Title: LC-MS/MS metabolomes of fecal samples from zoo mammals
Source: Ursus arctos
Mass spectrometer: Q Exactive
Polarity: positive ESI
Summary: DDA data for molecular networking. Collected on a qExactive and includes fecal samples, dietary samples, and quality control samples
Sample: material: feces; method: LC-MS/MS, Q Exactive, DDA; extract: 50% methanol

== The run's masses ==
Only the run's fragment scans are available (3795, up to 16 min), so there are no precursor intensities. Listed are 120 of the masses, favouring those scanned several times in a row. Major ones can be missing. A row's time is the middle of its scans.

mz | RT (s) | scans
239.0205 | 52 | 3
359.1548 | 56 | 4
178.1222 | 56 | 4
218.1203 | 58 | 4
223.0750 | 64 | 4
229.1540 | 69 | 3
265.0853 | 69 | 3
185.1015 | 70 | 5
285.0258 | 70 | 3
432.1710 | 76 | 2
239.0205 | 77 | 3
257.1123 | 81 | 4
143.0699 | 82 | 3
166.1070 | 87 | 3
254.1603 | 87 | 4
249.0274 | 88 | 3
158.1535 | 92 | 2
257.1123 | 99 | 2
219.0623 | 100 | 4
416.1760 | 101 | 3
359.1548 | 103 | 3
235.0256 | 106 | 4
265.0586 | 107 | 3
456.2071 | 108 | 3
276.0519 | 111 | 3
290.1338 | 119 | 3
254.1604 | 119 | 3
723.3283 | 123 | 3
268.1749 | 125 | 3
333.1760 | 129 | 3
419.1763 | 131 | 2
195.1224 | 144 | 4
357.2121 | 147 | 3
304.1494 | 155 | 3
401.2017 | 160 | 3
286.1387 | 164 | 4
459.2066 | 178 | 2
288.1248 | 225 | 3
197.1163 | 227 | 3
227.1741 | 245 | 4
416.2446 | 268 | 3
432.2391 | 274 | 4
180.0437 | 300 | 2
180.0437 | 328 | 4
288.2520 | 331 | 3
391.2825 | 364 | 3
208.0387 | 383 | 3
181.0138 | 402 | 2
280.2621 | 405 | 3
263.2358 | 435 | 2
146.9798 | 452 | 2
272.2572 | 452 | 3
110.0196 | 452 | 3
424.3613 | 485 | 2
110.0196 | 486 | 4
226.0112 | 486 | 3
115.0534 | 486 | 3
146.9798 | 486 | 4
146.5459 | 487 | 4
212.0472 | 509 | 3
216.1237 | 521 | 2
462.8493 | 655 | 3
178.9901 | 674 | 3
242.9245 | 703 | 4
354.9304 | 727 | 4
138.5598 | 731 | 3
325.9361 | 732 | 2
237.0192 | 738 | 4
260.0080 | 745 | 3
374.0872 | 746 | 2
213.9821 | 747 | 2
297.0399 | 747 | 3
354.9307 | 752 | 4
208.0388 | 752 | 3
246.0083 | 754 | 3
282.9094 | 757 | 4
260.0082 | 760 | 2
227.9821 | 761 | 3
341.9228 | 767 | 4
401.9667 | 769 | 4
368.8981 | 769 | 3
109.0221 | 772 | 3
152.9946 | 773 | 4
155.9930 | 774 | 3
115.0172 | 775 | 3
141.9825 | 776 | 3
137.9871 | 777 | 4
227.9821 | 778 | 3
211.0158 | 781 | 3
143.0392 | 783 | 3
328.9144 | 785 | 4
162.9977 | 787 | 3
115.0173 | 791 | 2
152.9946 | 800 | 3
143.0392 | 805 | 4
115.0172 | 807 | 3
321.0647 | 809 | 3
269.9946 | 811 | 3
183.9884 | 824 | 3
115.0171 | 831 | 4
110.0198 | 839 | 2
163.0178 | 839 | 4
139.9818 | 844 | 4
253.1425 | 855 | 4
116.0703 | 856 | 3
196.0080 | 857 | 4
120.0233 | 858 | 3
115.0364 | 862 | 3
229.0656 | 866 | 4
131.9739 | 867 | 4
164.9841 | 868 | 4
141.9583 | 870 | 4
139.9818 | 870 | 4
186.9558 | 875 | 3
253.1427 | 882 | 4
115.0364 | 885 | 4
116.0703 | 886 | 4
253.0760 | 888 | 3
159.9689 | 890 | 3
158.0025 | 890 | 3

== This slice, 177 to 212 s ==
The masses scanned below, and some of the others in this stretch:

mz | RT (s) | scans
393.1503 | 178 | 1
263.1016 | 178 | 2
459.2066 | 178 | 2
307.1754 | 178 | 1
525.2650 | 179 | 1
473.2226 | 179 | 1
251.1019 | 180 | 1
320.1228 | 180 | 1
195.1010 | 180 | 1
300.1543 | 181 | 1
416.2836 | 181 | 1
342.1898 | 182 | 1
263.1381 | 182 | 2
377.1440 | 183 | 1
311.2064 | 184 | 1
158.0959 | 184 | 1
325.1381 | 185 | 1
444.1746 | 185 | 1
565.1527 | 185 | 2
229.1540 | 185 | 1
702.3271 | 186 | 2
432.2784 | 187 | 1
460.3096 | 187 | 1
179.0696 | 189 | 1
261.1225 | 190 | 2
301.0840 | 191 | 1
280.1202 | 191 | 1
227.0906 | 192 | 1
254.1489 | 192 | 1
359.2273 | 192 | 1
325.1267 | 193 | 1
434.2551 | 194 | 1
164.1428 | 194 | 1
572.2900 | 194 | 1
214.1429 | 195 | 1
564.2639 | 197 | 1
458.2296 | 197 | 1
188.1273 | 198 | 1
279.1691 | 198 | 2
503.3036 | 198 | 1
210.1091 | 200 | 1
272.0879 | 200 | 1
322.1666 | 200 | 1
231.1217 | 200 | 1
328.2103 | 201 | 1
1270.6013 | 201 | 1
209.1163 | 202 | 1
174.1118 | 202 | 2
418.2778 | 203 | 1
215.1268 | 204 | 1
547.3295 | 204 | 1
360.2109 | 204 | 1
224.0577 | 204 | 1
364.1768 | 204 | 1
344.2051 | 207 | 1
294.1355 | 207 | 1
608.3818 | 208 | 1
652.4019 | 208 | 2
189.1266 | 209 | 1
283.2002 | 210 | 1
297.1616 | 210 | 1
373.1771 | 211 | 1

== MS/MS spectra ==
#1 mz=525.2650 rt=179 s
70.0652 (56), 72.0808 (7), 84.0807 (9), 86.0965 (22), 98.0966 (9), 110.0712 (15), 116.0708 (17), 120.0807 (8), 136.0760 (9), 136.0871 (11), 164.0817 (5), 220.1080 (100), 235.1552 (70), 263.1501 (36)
By mass alone: 136.0871 C7H10N3+, 136.0760 C8H10NO+, 120.0807 C8H10N+, 116.0708 C5H10NO2+, 110.0712 C5H8N3+, 98.0966 C6H12N+, 86.0965 C5H12N+, 84.0807 C5H10N+, 72.0808 C4H10N+, 70.0652 C4H8N+. Possible markers: 110.0712 (histidine immonium), 86.0965 (leucine or isoleucine immonium), 70.0652 (proline immonium). Ranked ion formulas (unconfirmed): C23H37N6O8+, score 0.11. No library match.

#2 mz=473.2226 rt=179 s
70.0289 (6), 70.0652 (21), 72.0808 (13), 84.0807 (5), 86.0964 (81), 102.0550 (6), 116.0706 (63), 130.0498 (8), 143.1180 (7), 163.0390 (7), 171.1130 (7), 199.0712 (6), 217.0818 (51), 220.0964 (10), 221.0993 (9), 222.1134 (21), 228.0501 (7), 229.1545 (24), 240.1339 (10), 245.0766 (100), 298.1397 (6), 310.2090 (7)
Ion C20H33N4O9+, likely [M+H]+ of C20H32N4O9; structure open.
Fragment ions: 298.1397 C13H20N3O5+; 245.0766 C9H13N2O6+; 240.1339 C11H18N3O3+; 229.1545 C11H21N2O3+; 228.0501 C9H10NO6+; 220.0964 C12H14NO3+; 217.0818 C8H13N2O5+; 199.0712 C8H11N2O4+; 171.1130 C8H15N2O2+; 163.0390 C9H7O3+; 143.1180 C7H15N2O+; 130.0498 C5H8NO3+; 116.0706 C5H10NO2+; 102.0550 C4H8NO2+; 86.0964 C5H12N+; 84.0807 C5H10N+; 72.0808 C4H10N+; 70.0652 C4H8N+; 70.0289 C3H4NO+

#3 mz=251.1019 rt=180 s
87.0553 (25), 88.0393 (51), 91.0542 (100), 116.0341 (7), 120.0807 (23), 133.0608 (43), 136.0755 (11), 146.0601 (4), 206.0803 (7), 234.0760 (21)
[M+H]+ of C12H14N2O4; best candidate, uncertain: 4-amino-4-oxo-2-[(2-phenylacetyl)amino]butanoic acid, NC(=O)CC(NC(=O)Cc1ccccc1)C(=O)O. Class: Carboxylic acids and derivatives.
Fragment ions: 234.0760 C12H12NO4+ loss of NH3; 206.0803 C11H12NO3+ loss of CH3NO; 146.0601 C9H8NO+; 136.0755 C8H10NO+; 133.0608 C4H9N2O3+; 120.0807 C8H10N+; 116.0341 C4H6NO3+; 91.0542 C7H7+; 88.0393 C3H6NO2+; 87.0553 C3H7N2O+
Chance of each structure for C12H14N2O4 [M+H]+: 4-amino-4-oxo-2-[(2-phenylacetyl)amino]butanoic acid, NC(=O)CC(NC(=O)Cc1ccccc1)C(=O)O 0.65; something else 0.35

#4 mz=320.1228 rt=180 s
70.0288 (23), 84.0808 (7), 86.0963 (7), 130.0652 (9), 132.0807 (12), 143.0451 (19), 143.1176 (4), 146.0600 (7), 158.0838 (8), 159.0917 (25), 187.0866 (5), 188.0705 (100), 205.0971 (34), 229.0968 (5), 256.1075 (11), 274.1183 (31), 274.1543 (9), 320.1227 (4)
Tentatively NC(CC(=O)NC(Cc1c[nH]c2ccccc12)C(=O)O)C(=O)O or a related isomer (C15H17N3O5, [M+H]+). Class: Carboxylic acids and derivatives.
Fragment ions: 320.1227 C15H18N3O5+ (precursor); 274.1183 C14H16N3O3+ loss of CH2O2; 256.1075 C14H14N3O2+ loss of CH2O2 + H2O; 229.0968 C13H13N2O2+ loss of C2H5NO3; 205.0971 C11H13N2O2+; 188.0705 C11H10NO2+; 187.0866 C11H11N2O+; 159.0917 C10H11N2+; 146.0600 C9H8NO+; 143.0451 C5H7N2O3+; 132.0807 C9H10N+; 130.0652 C9H8N+; 86.0963 C5H12N+; 84.0808 C5H10N+; 70.0288 C3H4NO+
Chance of each structure for C15H17N3O5 [M+H]+: NC(CC(=O)NC(Cc1c[nH]c2ccccc12)C(=O)O)C(=O)O 0.40; aspartyltryptophan, NC(CC(=O)O)C(=O)NC(Cc1c[nH]c2ccccc12)C(=O)O 0.21; something else 0.39

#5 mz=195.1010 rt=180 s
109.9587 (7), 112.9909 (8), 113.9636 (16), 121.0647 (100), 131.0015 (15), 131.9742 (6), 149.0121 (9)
Best ion formula, uncertain: C11H15O3+. Another ion of the same compound would help confirm this.
Fragment ions: 121.0647 C8H9O+ loss of C3H6O2

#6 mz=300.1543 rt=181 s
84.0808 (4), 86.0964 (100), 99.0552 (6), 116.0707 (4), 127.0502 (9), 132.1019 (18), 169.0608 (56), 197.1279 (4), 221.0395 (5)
Best ion formula, uncertain: C13H22N3O5+. This spectrum alone may not be enough to confirm it.
Fragment ions: 197.1279 C10H17N2O2+; 169.0608 C7H9N2O3+; 132.1019 C6H14NO2+; 127.0502 C5H7N2O2+; 116.0707 C5H10NO2+; 99.0552 C4H7N2O+; 86.0964 C5H12N+; 84.0808 C5H10N+

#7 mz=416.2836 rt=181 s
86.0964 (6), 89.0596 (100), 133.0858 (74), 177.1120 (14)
Ion C18H42NO9+, likely [M+NH4]+ of C18H38O9; structure open.
Fragment ions: 177.1120 C8H17O4+; 133.0858 C6H13O3+; 89.0596 C4H9O2+
Chance of each structure for C18H38O9 [M+NH4]+: 3,6,9,12,15,18,21,24-octaoxahexacosan-1-ol, CCOCCOCCOCCOCCOCCOCCOCCOCCO 0.41; something else 0.59

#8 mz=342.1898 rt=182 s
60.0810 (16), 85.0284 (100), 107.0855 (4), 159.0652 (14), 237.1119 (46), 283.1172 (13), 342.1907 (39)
CAR 10:3;O2, C17H27NO6, [M+H]+; acylcarnitine by its class-specific fragments.
Fragment ions: 342.1907 C17H28NO6+ (precursor); 283.1172 C14H19O6+ loss of C3H9N; 237.1119 C13H17O4+; 159.0652 C7H11O4+; 107.0855 C8H11+; 85.0284 C4H5O2+; 60.0810 C3H10N+

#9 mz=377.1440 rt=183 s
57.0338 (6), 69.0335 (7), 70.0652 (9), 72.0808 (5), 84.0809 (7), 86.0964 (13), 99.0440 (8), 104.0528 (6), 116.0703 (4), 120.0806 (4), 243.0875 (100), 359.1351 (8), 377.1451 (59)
Formula C17H20N4O6, ion [M+H]+. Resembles Riboflavin (c1c(C)c(C)cc2nc3c(=O)[nH]c(=O)nc-3n(CC(O)C(O)C(O)CO)c12) but not peak for peak; possibly an isomer.
Fragment ions: 377.1451 C17H21N4O6+ (precursor); 359.1351 C17H19N4O5+ loss of H2O; 243.0875 C12H11N4O2+; 99.0440 C5H7O2+; 69.0335 C4H5O+; 57.0338 C3H5O+

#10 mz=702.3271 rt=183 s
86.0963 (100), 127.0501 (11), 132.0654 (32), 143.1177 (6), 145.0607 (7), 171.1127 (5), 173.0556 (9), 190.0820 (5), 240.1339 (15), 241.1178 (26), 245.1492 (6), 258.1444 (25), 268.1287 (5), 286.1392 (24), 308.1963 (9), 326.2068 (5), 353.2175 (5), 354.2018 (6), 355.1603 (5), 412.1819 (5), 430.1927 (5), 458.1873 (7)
Ion C29H48N7O13+, likely [M+H]+ of C29H47N7O13; structure open.
Fragment ions: 354.2018 C17H28N3O5+; 326.2068 C16H28N3O4+; 308.1963 C16H26N3O3+; 286.1392 C12H20N3O5+; 268.1287 C12H18N3O4+; 258.1444 C11H20N3O4+; 245.1492 C11H21N2O4+; 241.1178 C11H17N2O4+; 240.1339 C11H18N3O3+; 190.0820 C6H12N3O4+; 173.0556 C6H9N2O4+; 171.1127 C8H15N2O2+; 145.0607 C5H9N2O3+; 143.1177 C7H15N2O+; 132.0654 C5H10NO3+; 127.0501 C5H7N2O2+; 86.0963 C5H12N+

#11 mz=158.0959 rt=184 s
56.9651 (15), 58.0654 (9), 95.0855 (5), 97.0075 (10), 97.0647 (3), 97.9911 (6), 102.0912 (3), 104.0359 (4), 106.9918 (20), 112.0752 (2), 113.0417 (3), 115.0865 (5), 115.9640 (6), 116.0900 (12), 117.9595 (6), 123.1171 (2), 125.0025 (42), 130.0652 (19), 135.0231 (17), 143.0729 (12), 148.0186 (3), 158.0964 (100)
Composition C11H12N+; not identified further. May be an in-source fragment.

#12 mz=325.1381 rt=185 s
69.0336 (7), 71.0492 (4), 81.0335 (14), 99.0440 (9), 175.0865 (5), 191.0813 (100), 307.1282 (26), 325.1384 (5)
Likely Quinoxalinedione + 2Methyl +, Cc1cc2[nH]c(=O)c(=O)n(CC(O)C(O)C(O)CO)c2cc1C (C15H20N2O6, [M+H]+). Class: Diazanaphthalenes.
Fragment ions: 325.1384 C15H21N2O6+ (precursor); 307.1282 C15H19N2O5+ loss of H2O; 191.0813 C10H11N2O2+; 175.0865 C10H11N2O+; 99.0440 C5H7O2+; 81.0335 C5H5O+; 71.0492 C4H7O+; 69.0336 C4H5O+
Chance of each structure for C15H20N2O6 [M+H]+: Quinoxalinedione + 2Methyl +, Cc1cc2[nH]c(=O)c(=O)n(CC(O)C(O)C(O)CO)c2cc1C 0.84; something else 0.16

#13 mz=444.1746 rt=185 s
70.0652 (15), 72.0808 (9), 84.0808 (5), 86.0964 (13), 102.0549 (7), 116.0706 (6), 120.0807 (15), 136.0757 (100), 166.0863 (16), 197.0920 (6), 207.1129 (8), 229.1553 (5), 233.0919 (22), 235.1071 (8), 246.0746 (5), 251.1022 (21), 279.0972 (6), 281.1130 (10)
Likely Tyr-Asp-Phe, NC(Cc1ccc(O)cc1)C(=O)NC(CC(=O)O)C(=O)NC(Cc1ccccc1)C(=O)O or a close isomer (C22H25N3O7, [M+H]+).
Fragment ions: 281.1130 C13H17N2O5+; 279.0972 C13H15N2O5+; 251.1022 C12H15N2O4+; 235.1071 C12H15N2O3+; 233.0919 C12H13N2O3+; 207.1129 C11H15N2O2+; 197.0920 C9H13N2O3+; 166.0863 C9H12NO2+; 136.0757 C8H10NO+; 120.0807 C8H10N+; 116.0706 C5H10NO2+; 102.0549 C4H8NO2+; 86.0964 C5H12N+; 84.0808 C5H10N+; 72.0808 C4H10N+; 70.0652 C4H8N+

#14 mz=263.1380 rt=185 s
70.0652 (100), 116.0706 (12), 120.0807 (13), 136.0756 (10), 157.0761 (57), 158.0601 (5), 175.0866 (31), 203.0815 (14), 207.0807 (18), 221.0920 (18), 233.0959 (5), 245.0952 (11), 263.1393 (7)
Ion C14H19N2O3+, likely [M+H]+ of C14H18N2O3; structure open.
Fragment ions: 263.1393 C14H19N2O3+ (precursor); 221.0920 C11H13N2O3+ loss of C3H6; 203.0815 C11H11N2O2+ loss of C3H8O; 175.0866 C10H11N2O+ loss of C4H8O2; 158.0601 C10H8NO+; 157.0761 C10H9N2+; 136.0756 C8H10NO+; 120.0807 C8H10N+; 116.0706 C5H10NO2+; 70.0652 C4H8N+

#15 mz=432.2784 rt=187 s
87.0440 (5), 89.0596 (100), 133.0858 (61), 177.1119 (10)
Likely Nonaethylene glycol, OCCOCCOCCOCCOCCOCCOCCOCCOCCO (C18H38O10, [M+NH4]+).
Fragment ions: 177.1119 C8H17O4+; 133.0858 C6H13O3+; 89.0596 C4H9O2+; 87.0440 C4H7O2+
Chance of each structure for C18H38O10 [M+NH4]+: Nonaethylene glycol, OCCOCCOCCOCCOCCOCCOCCOCCOCCO 0.87; something else 0.13

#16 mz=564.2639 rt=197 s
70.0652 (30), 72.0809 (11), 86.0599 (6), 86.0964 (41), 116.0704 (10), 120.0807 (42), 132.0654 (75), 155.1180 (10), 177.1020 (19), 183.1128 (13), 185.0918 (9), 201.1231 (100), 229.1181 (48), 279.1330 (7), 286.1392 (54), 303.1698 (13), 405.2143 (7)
Best ion formula, uncertain: C26H38N5O9+.
Fragment ions: 303.1698 C17H23N2O3+; 286.1392 C12H20N3O5+; 279.1330 C14H19N2O4+; 229.1181 C10H17N2O4+; 201.1231 C9H17N2O3+; 185.0918 C8H13N2O3+; 183.1128 C9H15N2O2+; 177.1020 C10H13N2O+; 155.1180 C8H15N2O+; 132.0654 C5H10NO3+; 120.0807 C8H10N+; 116.0704 C5H10NO2+; 86.0964 C5H12N+; 86.0599 C4H8NO+; 72.0809 C4H10N+; 70.0652 C4H8N+

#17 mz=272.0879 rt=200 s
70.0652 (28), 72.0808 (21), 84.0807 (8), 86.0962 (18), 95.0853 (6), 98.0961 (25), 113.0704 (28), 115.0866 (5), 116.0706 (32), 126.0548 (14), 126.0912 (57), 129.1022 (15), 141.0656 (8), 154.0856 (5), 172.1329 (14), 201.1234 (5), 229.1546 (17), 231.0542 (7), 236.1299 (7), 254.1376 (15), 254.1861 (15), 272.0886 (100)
Best ion formula, uncertain: C13H15NNaO4+.
Fragment ions: 272.0886 C13H15NNaO4+ (precursor); 154.0856 C8H12NO2+; 126.0912 C7H12NO+; 126.0548 C6H8NO2+; 116.0706 C5H10NO2+; 98.0961 C6H12N+; 95.0853 C7H11+; 86.0962 C5H12N+; 84.0807 C5H10N+; 72.0808 C4H10N+; 70.0652 C4H8N+

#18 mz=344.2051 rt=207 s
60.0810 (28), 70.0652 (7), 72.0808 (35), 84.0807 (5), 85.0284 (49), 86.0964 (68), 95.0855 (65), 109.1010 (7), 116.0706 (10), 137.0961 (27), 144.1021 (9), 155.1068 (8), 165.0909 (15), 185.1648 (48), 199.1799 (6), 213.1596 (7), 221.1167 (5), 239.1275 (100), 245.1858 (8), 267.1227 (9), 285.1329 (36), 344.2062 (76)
Fragments are those of a acylcarnitine. Mass fits CAR 10:2;O2, C17H29NO6, as [M+H]+. The places of the oxygens and of any double bond are not determined.
Fragment ions: 344.2062 C17H30NO6+ (precursor); 285.1329 C14H21O6+ loss of C3H9N; 267.1227 C14H19O5+; 239.1275 C13H19O4+; 165.0909 C10H13O2+; 155.1068 C9H15O2+; 144.1021 C7H14NO2+; 137.0961 C9H13O+; 116.0706 C5H10NO2+; 109.1010 C8H13+; 95.0855 C7H11+; 86.0964 C5H12N+; 85.0284 C4H5O2+; 84.0807 C5H10N+; 72.0808 C4H10N+; 70.0652 C4H8N+; 60.0810 C3H10N+

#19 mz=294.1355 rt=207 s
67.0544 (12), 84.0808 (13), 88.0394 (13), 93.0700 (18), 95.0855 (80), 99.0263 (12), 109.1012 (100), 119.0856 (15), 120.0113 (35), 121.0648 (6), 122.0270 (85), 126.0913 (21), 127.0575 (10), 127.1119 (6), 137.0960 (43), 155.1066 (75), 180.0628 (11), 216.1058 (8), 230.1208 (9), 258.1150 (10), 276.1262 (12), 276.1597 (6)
Ion C12H24NO5S+, likely [M+H]+ of C12H23NO5S; structure open.
Fragment ions: 276.1262 C12H22NO4S+ loss of H2O; 258.1150 C12H20NO3S+ loss of 2 H2O; 230.1208 C11H20NO2S+ loss of CH2O2 + H2O; 216.1058 C10H18NO2S+ loss of C2H6O3; 155.1066 C9H15O2+; 137.0960 C9H13O+; 127.1119 C8H15O+; 127.0575 C7H11S+; 126.0913 C7H12NO+; 122.0270 C3H8NO2S+; 121.0648 C8H9O+; 120.0113 C3H6NO2S+; 119.0856 C9H11+; 109.1012 C8H13+; 99.0263 C5H7S+; 95.0855 C7H11+; 93.0700 C7H9+; 88.0394 C3H6NO2+; 84.0808 C5H10N+; 67.0544 C5H7+
Chance of each structure for C12H23NO5S [M+H]+: CCCCCC(O)C(CC(=O)O)SCC(N)C(=O)O (in silico) 0.08; CCCCC(O)CC(CC(=O)O)SCC(N)C(=O)O (in silico) 0.03; something else 0.89

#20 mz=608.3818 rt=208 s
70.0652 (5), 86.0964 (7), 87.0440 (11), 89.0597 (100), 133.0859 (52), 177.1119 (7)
Composition C26H58NO14+; not identified further.
Fragment ions: 177.1119 C8H17O4+; 133.0859 C6H13O3+; 89.0597 C4H9O2+; 87.0440 C4H7O2+

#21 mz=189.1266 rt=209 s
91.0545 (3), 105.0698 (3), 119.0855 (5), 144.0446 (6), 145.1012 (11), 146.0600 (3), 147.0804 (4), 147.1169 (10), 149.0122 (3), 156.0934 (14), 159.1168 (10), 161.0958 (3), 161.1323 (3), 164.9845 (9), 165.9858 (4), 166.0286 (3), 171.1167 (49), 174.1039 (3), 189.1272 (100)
Composition C13H17O+; not identified further.
Fragment ions: 189.1272 C13H17O+ (precursor); 171.1167 C13H15+ loss of H2O; 161.1323 C12H17+ loss of CO; 161.0958 C11H13O+ loss of C2H4; 159.1168 C12H15+ loss of CH2O; 156.0934 C12H12+•; 147.1169 C11H15+ loss of C2H2O; 147.0804 C10H11O+ loss of C3H6; 145.1012 C11H13+ loss of C2H4O; 119.0855 C9H11+ loss of C4H6O; 105.0698 C8H9+ loss of C5H8O; 91.0545 C7H7+ loss of C6H10O

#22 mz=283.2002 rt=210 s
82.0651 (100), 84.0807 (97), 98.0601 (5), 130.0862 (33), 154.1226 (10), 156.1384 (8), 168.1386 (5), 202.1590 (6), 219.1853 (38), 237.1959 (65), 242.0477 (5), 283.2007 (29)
Composition C15H27N2O3+; not identified further. Class: Carboxylic acids and derivatives.
Fragment ions: 283.2007 C15H27N2O3+ (precursor); 237.1959 C14H25N2O+ loss of CH2O2; 219.1853 C14H23N2+ loss of CH2O2 + H2O; 202.1590 C14H20N+; 168.1386 C10H18NO+; 156.1384 C9H18NO+; 154.1226 C9H16NO+; 130.0862 C6H12NO2+; 98.0601 C5H8NO+; 84.0807 C5H10N+; 82.0651 C5H8N+

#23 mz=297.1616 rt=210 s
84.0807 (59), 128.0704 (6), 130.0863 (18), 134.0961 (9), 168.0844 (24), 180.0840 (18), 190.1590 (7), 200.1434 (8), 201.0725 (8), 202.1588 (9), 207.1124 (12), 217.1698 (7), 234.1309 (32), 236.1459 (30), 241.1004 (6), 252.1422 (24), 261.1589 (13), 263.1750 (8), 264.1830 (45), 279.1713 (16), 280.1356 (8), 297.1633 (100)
Best ion formula, uncertain: C15H25N2O2S+.
Fragment ions: 297.1633 C15H25N2O2S+ (precursor); 280.1356 C15H22NO2S+ loss of NH3; 264.1830 C15H24N2O2+•; 263.1750 C15H23N2O2+ loss of H2S; 261.1589 C15H21N2O2+; 252.1422 C14H22NOS+ loss of CH3NO; 241.1004 C11H17N2O2S+ loss of C4H8; 236.1459 C14H22NS+ loss of CH3NO2; 234.1309 C14H20NS+ loss of CH5NO2; 217.1698 C14H21N2+ loss of CH4O2S; 207.1124 C11H15N2O2+ loss of C4H10S; 202.1588 C14H20N+ loss of CH5NO2S; 201.0725 C13H13S+; 200.1434 C14H18N+; 190.1590 C13H20N+; 180.0840 C10H14NS+; 168.0844 C9H14NS+; 134.0961 C9H12N+; 130.0863 C6H12NO2+; 128.0704 C6H10NO2+; 84.0807 C5H10N+

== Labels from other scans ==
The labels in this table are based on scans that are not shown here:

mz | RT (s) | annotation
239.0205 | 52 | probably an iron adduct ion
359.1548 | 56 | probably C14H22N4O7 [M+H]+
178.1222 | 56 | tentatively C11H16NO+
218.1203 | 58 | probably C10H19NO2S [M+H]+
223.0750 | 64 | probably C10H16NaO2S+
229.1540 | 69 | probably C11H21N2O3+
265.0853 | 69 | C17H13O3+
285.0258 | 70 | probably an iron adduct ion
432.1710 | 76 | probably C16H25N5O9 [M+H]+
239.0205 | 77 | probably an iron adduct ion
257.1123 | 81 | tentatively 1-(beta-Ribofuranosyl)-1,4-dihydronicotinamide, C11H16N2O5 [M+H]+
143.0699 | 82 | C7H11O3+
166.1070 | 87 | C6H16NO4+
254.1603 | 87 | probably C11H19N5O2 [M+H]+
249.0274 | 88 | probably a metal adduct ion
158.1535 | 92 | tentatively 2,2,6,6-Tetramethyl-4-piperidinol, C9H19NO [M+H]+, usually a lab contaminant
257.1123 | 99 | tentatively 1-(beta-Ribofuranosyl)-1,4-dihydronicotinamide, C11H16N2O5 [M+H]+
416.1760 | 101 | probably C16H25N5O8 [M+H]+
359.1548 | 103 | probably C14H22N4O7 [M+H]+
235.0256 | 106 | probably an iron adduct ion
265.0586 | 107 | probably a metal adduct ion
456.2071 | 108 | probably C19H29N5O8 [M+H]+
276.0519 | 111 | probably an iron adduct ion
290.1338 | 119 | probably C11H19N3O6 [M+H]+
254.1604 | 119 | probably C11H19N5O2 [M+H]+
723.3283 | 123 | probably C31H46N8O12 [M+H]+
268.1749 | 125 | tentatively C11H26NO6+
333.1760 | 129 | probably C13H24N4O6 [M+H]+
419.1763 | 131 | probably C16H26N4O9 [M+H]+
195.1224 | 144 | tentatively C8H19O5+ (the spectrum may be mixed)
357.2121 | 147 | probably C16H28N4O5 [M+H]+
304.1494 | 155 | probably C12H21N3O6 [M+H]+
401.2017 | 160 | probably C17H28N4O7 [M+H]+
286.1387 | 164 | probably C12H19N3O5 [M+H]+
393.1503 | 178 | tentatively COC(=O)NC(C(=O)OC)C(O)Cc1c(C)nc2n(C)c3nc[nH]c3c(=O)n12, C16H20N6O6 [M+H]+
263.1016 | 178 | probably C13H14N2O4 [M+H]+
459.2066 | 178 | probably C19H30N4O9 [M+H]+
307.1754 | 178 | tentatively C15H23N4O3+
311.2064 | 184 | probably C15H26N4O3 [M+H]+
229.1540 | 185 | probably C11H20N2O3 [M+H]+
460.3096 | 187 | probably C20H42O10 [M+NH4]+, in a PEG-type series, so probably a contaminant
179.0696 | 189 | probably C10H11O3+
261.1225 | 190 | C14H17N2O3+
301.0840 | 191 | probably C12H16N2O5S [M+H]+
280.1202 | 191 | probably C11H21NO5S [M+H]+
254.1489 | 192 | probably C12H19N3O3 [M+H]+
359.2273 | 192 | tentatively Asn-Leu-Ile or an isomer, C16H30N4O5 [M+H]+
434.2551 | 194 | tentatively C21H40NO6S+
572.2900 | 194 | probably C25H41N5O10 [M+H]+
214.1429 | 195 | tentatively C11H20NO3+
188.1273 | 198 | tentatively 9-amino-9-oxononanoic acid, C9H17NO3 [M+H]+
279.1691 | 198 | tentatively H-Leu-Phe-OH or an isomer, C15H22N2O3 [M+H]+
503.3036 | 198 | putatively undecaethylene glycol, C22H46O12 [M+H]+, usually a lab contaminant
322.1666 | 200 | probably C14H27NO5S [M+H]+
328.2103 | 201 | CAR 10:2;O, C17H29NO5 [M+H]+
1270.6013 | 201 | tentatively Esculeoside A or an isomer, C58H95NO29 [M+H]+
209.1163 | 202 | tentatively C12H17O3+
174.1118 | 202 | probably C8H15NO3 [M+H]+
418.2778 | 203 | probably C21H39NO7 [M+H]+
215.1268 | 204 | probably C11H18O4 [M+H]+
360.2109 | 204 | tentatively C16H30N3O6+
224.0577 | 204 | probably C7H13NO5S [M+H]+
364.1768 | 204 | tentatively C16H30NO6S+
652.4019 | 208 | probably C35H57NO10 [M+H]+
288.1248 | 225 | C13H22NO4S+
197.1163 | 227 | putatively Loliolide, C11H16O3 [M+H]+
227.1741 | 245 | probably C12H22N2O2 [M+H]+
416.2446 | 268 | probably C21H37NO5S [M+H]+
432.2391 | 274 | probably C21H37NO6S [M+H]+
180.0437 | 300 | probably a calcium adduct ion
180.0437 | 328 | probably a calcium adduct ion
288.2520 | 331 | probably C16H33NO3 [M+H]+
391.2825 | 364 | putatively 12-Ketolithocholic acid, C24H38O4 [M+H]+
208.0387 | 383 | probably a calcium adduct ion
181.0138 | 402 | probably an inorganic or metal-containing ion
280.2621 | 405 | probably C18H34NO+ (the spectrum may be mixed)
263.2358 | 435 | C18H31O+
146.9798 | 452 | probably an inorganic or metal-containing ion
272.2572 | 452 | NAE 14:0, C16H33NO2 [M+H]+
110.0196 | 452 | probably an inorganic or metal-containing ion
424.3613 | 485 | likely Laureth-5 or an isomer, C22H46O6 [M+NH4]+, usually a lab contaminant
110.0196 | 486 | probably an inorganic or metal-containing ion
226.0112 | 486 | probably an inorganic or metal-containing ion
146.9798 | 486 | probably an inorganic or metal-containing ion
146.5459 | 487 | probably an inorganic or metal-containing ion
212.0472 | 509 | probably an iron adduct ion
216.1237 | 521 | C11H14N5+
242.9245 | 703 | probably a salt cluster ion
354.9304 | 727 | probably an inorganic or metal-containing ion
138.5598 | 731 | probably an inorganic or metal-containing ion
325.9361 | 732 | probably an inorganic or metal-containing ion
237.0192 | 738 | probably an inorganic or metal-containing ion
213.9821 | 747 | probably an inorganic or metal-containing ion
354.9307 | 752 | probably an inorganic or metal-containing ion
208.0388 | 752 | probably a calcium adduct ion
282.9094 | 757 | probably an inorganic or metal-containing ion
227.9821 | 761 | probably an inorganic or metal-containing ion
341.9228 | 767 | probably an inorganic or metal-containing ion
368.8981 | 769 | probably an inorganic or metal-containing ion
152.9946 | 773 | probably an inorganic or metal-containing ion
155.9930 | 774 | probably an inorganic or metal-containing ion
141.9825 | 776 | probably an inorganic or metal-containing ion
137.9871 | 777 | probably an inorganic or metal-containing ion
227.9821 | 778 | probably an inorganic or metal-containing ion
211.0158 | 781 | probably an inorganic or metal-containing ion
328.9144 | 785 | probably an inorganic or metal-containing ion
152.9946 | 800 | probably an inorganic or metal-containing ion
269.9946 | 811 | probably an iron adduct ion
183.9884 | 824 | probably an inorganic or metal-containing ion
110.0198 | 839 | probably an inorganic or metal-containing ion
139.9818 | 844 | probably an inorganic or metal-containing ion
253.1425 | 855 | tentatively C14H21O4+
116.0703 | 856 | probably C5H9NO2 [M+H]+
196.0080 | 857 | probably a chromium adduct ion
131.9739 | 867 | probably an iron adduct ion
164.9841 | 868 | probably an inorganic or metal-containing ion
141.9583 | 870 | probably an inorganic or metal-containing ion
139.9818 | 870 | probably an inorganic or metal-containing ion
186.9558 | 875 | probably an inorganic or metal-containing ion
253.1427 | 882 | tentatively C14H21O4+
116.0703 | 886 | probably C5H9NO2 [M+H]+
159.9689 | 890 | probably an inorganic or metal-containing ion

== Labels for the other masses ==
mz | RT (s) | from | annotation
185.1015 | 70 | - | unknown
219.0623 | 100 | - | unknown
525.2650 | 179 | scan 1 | unknown
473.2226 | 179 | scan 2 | probably C20H32N4O9 [M+H]+
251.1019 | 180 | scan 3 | tentatively 4-amino-4-oxo-2-[(2-phenylacetyl)amino]butanoic acid, C12H14N2O4 [M+H]+
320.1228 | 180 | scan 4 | tentatively NC(CC(=O)NC(Cc1c[nH]c2ccccc12)C(=O)O)C(=O)O or an isomer, C15H17N3O5 [M+H]+
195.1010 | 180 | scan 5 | tentatively C11H15O3+
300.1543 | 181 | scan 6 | tentatively C13H22N3O5+
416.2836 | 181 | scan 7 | probably C18H38O9 [M+NH4]+, in a PEG-type series, so probably a contaminant
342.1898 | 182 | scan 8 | CAR 10:3;O2, C17H27NO6 [M+H]+
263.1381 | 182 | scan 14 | probably C14H18N2O3 [M+H]+
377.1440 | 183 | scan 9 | tentatively Riboflavin or an isomer, C17H20N4O6 [M+H]+
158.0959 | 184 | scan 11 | probably C11H12N+
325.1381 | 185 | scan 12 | likely Quinoxalinedione + 2Methyl +, C15H20N2O6 [M+H]+
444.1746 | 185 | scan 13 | likely Tyr-Asp-Phe or an isomer, C22H25N3O7 [M+H]+
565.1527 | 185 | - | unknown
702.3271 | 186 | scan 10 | probably C29H47N7O13 [M+H]+
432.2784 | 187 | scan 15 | likely Nonaethylene glycol, C18H38O10 [M+NH4]+, usually a lab contaminant
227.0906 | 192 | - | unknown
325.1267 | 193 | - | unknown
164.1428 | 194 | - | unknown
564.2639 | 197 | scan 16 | tentatively C26H38N5O9+
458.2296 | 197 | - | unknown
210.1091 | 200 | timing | probably [M+Na]+ of the molecule that gives 188.1273 (tentatively 9-amino-9-oxononanoic acid)
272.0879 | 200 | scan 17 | tentatively C13H15NNaO4+
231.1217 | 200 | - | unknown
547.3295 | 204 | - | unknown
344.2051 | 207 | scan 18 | CAR 10:2;O2, C17H29NO6 [M+H]+
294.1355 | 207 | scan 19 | probably C12H23NO5S [M+H]+
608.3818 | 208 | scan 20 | C26H58NO14+
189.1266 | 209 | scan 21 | C13H17O+
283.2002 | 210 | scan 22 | C15H27N2O3+
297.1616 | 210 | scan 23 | tentatively C15H25N2O2S+
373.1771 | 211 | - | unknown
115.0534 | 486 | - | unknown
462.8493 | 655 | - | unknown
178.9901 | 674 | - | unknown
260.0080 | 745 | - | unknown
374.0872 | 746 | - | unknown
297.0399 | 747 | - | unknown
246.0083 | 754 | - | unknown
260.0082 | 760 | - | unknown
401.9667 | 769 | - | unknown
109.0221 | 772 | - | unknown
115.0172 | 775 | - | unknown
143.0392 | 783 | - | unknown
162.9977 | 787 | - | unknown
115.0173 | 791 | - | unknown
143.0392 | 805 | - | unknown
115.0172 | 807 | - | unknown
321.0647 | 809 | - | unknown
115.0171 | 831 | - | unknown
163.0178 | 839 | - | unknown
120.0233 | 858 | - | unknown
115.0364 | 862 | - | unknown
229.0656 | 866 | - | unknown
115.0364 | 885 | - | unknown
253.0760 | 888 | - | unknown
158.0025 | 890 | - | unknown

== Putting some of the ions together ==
- At 198 s, 2 masses probably come from one molecule, tentatively 9-amino-9-oxononanoic acid (C9H17NO3): 188.1273 [M+H]+ and 210.1091 [M+Na]+.